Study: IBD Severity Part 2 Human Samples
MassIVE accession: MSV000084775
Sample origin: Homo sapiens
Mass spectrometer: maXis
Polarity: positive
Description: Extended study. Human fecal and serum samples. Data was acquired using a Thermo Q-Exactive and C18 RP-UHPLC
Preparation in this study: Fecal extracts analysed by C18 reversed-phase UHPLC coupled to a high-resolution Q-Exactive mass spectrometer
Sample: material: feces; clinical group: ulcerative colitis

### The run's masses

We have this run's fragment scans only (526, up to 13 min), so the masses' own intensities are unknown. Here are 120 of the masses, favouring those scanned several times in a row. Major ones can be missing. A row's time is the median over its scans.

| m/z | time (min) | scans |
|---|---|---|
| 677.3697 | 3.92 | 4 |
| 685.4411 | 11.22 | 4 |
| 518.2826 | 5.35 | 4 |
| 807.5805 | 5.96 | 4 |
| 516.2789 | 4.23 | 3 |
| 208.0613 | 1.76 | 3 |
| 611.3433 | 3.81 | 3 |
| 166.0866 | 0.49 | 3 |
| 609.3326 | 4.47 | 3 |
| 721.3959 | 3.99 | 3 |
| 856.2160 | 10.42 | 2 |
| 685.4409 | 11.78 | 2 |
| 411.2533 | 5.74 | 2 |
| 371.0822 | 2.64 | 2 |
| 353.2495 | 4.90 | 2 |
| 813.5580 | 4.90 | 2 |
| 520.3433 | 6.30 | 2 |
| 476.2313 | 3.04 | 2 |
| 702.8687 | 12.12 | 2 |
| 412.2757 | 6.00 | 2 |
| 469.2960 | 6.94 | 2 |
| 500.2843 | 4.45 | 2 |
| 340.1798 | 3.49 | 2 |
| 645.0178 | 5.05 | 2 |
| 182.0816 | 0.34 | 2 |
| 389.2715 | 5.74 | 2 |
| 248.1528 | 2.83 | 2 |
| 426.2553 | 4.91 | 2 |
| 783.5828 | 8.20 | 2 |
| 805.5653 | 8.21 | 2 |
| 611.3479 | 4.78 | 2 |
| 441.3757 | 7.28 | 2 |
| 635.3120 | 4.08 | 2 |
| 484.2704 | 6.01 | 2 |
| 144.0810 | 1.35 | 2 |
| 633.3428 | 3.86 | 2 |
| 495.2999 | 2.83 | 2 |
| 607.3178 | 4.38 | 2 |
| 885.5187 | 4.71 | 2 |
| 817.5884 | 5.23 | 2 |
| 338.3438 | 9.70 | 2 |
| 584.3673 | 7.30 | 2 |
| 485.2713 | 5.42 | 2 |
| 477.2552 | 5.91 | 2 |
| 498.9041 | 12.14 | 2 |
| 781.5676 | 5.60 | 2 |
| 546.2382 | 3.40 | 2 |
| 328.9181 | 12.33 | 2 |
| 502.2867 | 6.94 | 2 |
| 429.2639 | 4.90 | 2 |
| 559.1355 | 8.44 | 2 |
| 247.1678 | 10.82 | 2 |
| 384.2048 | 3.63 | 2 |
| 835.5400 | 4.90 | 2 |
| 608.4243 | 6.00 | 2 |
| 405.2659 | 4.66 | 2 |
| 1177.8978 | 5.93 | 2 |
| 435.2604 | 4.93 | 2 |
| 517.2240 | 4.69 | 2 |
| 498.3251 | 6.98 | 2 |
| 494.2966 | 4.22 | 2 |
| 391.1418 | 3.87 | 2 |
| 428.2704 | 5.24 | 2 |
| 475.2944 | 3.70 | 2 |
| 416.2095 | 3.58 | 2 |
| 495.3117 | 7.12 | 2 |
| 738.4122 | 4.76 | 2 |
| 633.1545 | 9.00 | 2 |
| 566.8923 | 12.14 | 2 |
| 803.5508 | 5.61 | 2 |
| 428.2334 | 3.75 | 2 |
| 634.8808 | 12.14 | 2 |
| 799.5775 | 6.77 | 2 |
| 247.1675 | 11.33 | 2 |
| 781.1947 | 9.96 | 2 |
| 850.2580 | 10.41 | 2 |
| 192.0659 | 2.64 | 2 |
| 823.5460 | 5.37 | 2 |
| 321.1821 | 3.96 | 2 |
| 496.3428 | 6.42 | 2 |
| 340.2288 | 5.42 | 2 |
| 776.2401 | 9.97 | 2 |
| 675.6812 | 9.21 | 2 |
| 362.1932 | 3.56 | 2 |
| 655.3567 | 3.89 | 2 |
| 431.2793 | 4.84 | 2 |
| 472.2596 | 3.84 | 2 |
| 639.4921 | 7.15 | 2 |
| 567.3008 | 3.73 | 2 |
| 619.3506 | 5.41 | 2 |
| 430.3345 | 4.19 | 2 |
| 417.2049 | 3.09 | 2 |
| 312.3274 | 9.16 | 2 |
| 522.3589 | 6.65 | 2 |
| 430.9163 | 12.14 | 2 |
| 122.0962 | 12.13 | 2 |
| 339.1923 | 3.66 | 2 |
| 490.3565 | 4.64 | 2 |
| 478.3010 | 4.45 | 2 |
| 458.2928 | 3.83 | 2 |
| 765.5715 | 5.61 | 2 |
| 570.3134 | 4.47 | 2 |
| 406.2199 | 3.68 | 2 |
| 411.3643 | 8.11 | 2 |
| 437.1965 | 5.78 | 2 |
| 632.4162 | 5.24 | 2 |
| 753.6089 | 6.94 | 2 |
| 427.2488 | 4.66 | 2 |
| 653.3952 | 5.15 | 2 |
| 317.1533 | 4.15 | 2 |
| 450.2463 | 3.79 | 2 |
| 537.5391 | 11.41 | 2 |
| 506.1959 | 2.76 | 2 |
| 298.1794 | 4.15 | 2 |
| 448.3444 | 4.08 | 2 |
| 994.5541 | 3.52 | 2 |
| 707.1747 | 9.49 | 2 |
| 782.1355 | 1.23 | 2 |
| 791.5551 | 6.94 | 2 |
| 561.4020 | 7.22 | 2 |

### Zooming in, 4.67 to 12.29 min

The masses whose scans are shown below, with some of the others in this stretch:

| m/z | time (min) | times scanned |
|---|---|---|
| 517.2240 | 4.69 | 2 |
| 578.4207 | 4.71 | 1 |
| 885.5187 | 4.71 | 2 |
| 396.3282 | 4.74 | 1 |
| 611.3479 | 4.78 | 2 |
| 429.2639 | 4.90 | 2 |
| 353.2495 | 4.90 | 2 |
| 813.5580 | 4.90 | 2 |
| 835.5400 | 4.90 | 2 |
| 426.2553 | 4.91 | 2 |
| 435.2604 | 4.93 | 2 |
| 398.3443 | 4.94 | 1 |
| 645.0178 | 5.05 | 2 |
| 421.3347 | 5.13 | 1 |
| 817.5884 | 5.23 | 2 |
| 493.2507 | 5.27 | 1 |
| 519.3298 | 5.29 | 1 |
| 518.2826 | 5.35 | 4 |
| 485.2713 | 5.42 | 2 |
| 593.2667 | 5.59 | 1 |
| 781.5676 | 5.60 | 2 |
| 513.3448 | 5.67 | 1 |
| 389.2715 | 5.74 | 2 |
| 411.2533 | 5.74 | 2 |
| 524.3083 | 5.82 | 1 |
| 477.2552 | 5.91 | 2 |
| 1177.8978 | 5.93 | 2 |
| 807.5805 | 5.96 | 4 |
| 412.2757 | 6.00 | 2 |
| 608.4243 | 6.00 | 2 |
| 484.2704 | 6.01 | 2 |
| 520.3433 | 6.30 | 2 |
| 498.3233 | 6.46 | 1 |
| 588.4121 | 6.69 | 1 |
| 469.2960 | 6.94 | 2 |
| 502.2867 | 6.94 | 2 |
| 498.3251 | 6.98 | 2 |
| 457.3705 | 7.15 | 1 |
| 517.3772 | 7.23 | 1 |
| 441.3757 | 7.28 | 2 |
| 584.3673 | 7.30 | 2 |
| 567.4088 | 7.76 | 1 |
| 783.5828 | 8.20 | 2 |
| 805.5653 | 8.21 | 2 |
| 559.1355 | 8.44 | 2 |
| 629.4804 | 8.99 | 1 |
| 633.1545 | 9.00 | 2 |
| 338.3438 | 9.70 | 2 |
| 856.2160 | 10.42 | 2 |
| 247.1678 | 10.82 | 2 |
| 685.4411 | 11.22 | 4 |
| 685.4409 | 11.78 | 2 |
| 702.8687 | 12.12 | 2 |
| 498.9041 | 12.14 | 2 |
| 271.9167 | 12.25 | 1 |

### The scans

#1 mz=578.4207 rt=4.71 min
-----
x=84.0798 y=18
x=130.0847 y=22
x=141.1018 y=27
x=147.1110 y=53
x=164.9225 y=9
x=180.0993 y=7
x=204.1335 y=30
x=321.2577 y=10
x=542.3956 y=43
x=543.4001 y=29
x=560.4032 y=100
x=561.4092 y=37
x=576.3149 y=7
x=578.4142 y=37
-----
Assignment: Losses from the precursor: H2O to 560.4032. Fragments with one fitting formula: 147.1110 C6H15N2O2+, 141.1018 C7H13N2O+, 84.0798 C5H10N+. No confident formula. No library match.

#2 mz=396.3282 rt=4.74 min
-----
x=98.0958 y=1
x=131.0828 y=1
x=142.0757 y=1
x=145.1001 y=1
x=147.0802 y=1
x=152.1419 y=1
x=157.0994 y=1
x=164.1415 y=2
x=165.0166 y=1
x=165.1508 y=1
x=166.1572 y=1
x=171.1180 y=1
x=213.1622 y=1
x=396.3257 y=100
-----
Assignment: Tentative composition C27H42NO+.
Candidates, with the chance of each:
  10% CC1CC=C2C(C)C3C(CC4C5CC=C6CC(O)CCC6(C)C5CCC43C)N2C1 as [M+H]+
  9% CC1=C2CCC(C)CN2C2CC3C4CC=C5CC(O)CCC5(C)C4CCC3(C)C12 as [M+H]+
  7% CC1CCC2C(C)C3=C(CC4C5CCC6CC(=O)CCC6(C)C5CCC34C)N2C1 as [M+H]+
  5% C=C1C2CCC(C)CN2C2CC3C4CC=C5CC(O)CCC5(C)C4CCC3(C)C12 as [M+H]+
  5% Rubijervine, CC1CCC2C(C)C3C(CC4C5CC=C6CC(O)CCC6(C)C5CC(O)C43C)N2C1 as [M+H-H2O]+
  64% none of these

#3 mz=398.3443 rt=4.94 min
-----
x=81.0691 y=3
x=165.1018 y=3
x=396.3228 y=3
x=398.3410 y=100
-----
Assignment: Ion formula C27H44NO+; adduct and structure open. A better scan would help confirm this.

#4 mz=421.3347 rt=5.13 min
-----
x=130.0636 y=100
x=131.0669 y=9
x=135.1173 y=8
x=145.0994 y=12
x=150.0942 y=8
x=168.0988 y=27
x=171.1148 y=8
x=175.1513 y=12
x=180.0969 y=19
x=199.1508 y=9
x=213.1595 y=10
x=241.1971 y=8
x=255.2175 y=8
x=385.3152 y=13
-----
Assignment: Fragments with one fitting formula: 145.0994 C11H13+, 130.0636 C9H8N+. No confident formula. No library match.

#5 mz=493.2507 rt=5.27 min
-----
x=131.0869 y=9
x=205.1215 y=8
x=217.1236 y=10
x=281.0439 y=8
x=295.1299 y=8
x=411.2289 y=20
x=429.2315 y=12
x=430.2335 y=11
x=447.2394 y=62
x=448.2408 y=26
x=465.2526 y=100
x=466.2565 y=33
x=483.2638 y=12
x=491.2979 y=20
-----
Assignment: Losses from the precursor: CH2O2 to 447.2394. No confident formula. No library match.

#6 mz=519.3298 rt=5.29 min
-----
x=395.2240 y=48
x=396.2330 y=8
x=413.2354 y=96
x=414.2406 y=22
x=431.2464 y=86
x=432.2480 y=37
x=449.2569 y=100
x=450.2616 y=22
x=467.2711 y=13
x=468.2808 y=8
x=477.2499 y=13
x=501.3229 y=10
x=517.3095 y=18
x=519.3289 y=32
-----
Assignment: Ranked ion formulas (unconfirmed): C25H47N2O9+ 0.29. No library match.

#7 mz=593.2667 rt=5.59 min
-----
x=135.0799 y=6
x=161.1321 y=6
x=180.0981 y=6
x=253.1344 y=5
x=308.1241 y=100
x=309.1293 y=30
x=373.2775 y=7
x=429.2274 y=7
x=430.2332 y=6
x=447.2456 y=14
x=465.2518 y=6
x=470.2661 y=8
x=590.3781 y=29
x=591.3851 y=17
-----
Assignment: Tentative composition C34H38N2NaO6+. A better scan would help confirm this.

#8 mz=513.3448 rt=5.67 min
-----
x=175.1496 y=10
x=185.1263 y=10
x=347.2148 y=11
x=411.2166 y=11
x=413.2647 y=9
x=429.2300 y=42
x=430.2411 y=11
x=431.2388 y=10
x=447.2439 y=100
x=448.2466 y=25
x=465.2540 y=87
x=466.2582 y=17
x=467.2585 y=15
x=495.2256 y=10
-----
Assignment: No confident formula. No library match.

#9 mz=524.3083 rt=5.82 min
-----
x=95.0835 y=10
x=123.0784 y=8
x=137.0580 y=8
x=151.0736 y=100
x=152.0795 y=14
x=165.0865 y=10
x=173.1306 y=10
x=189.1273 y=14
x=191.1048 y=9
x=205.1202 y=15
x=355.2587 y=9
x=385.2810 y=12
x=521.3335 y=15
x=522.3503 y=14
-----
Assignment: Fragments with one fitting formula: 173.1306 C13H17+. No confident formula. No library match.

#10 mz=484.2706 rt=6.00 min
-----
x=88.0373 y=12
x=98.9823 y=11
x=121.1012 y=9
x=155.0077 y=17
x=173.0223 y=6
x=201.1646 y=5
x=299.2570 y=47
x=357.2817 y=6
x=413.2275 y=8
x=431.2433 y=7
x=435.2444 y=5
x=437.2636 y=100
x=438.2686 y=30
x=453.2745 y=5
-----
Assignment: Tentative composition C21H43NO9P+.

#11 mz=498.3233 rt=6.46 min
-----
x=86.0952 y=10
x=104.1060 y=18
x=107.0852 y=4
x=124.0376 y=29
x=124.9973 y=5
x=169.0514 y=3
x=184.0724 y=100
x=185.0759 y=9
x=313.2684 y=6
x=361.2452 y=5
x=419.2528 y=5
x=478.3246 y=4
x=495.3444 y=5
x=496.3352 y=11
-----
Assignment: Fragments with one fitting formula: 104.1060 C5H14NO+, 86.0952 C5H12N+. No confident formula. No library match.

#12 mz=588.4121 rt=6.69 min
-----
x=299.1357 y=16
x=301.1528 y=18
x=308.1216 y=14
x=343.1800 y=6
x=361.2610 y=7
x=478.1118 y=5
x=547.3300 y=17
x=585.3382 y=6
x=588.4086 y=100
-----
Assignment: Tentatively Viscumamide, CCC(C)C1NC(=O)C(CC(C)C)NC(=O)C(C(C)CC)NC(=O)C(CC(C)C)NC(=O)C(CC(C)C)NC1=O or a related isomer (C30H55N5O5, [M+Na]+). Class: Carboxylic acids and derivatives. This ion alone may not settle the call.

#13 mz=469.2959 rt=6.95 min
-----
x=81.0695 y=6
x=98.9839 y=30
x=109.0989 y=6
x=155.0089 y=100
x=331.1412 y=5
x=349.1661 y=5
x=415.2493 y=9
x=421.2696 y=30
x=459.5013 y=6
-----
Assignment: A weak lead: LPG O-16:1, C22H45O8P, [M+H]+.

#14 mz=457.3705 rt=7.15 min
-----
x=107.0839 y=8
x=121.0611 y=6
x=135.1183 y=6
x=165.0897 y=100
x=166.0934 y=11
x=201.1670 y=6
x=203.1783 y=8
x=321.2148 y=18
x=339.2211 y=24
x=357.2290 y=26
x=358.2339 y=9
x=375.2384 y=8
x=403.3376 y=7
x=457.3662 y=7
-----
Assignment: Tentative composition C30H49O3+. Class: Prenol lipids.

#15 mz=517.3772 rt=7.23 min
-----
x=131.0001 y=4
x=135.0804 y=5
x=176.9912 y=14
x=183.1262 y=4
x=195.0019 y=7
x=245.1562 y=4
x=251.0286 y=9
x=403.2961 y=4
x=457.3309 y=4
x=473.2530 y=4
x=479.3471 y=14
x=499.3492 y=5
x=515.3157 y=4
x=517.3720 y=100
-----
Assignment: Fragments with one fitting formula: 135.0804 C9H11O+. No confident formula. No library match.

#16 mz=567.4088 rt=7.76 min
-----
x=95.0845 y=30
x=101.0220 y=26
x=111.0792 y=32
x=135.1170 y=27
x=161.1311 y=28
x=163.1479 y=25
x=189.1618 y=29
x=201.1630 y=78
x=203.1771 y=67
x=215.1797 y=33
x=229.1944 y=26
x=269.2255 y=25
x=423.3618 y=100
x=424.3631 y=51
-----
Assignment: Tentative composition C36H55O5+.
Candidates for C36H56O6 [M+H-H2O]+, with the chance of each:
  14% CC1=C(O)C(=O)CC(OC2CC(C)(C)CC3C4=CCC5C6(C)CCC(O)C(C)(CO)C6CCC5(C)C4(C)CCC23C)O1
  86% none of these

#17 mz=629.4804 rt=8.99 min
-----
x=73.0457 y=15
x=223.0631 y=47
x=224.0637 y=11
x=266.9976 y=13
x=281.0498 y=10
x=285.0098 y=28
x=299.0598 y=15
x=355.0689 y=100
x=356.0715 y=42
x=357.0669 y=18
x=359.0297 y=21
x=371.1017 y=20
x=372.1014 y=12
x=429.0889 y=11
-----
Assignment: Likely siloxane background ion.

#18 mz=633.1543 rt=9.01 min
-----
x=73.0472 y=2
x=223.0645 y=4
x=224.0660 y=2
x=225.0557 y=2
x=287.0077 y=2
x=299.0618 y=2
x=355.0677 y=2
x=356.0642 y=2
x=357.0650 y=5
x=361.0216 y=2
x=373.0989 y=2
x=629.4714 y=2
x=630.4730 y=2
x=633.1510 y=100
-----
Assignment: Likely siloxane background ion. A better scan would help confirm this.

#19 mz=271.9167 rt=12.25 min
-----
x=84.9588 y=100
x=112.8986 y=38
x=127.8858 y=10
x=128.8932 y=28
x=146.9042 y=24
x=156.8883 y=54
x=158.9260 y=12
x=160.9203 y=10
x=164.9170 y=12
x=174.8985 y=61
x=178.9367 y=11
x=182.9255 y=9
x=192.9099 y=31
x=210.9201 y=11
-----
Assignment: Likely inorganic or metal-containing ion.

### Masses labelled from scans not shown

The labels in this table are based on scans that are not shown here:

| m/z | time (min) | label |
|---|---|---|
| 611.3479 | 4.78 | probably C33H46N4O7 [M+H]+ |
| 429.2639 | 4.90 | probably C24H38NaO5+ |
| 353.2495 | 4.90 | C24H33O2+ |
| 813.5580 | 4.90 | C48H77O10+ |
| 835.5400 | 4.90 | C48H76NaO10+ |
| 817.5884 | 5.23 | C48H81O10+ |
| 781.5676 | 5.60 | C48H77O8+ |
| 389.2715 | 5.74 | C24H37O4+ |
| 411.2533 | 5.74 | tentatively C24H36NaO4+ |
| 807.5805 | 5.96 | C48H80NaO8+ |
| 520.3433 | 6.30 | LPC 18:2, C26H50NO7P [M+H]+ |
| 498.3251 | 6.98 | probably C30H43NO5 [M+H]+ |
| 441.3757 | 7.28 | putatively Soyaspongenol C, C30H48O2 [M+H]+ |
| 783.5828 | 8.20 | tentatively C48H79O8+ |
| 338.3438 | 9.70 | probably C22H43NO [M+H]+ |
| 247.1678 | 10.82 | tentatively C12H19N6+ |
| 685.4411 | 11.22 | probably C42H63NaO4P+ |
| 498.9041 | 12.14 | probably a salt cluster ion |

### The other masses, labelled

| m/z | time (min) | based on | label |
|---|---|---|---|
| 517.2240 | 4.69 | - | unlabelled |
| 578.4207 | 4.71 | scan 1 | unlabelled |
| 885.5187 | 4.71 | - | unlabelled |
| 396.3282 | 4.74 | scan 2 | tentatively C27H42NO+ |
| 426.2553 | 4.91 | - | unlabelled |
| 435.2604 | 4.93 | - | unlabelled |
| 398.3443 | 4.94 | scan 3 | probably C27H44NO+ |
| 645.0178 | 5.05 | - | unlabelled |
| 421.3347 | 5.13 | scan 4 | unlabelled |
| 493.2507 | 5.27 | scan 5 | unlabelled |
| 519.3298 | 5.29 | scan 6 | unlabelled |
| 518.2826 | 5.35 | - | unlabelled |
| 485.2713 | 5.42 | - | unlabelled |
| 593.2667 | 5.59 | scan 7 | tentatively C34H38N2NaO6+ |
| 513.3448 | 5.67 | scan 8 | unlabelled |
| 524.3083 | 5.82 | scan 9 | unlabelled |
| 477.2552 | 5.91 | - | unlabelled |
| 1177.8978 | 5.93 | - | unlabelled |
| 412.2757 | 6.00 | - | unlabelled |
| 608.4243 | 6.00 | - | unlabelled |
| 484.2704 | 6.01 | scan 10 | tentatively C21H43NO9P+ |
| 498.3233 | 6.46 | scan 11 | unlabelled |
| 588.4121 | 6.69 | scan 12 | tentatively Viscumamide or an isomer, C30H55N5O5 [M+Na]+ |
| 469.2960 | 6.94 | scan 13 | tentatively LPG O-16:1, C22H45O8P [M+H]+ |
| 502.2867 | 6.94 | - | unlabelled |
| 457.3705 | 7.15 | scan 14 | tentatively C30H49O3+ |
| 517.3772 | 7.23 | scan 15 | unlabelled |
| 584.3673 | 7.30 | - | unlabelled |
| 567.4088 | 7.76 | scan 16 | tentatively C36H55O5+ |
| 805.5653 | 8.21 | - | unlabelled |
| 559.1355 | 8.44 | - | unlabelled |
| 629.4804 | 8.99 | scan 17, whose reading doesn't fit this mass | unlabelled |
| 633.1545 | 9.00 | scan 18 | probably a siloxane background ion |
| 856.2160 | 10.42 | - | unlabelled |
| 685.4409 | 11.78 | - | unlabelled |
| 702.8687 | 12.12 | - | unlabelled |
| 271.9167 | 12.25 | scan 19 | probably an inorganic or metal-containing ion |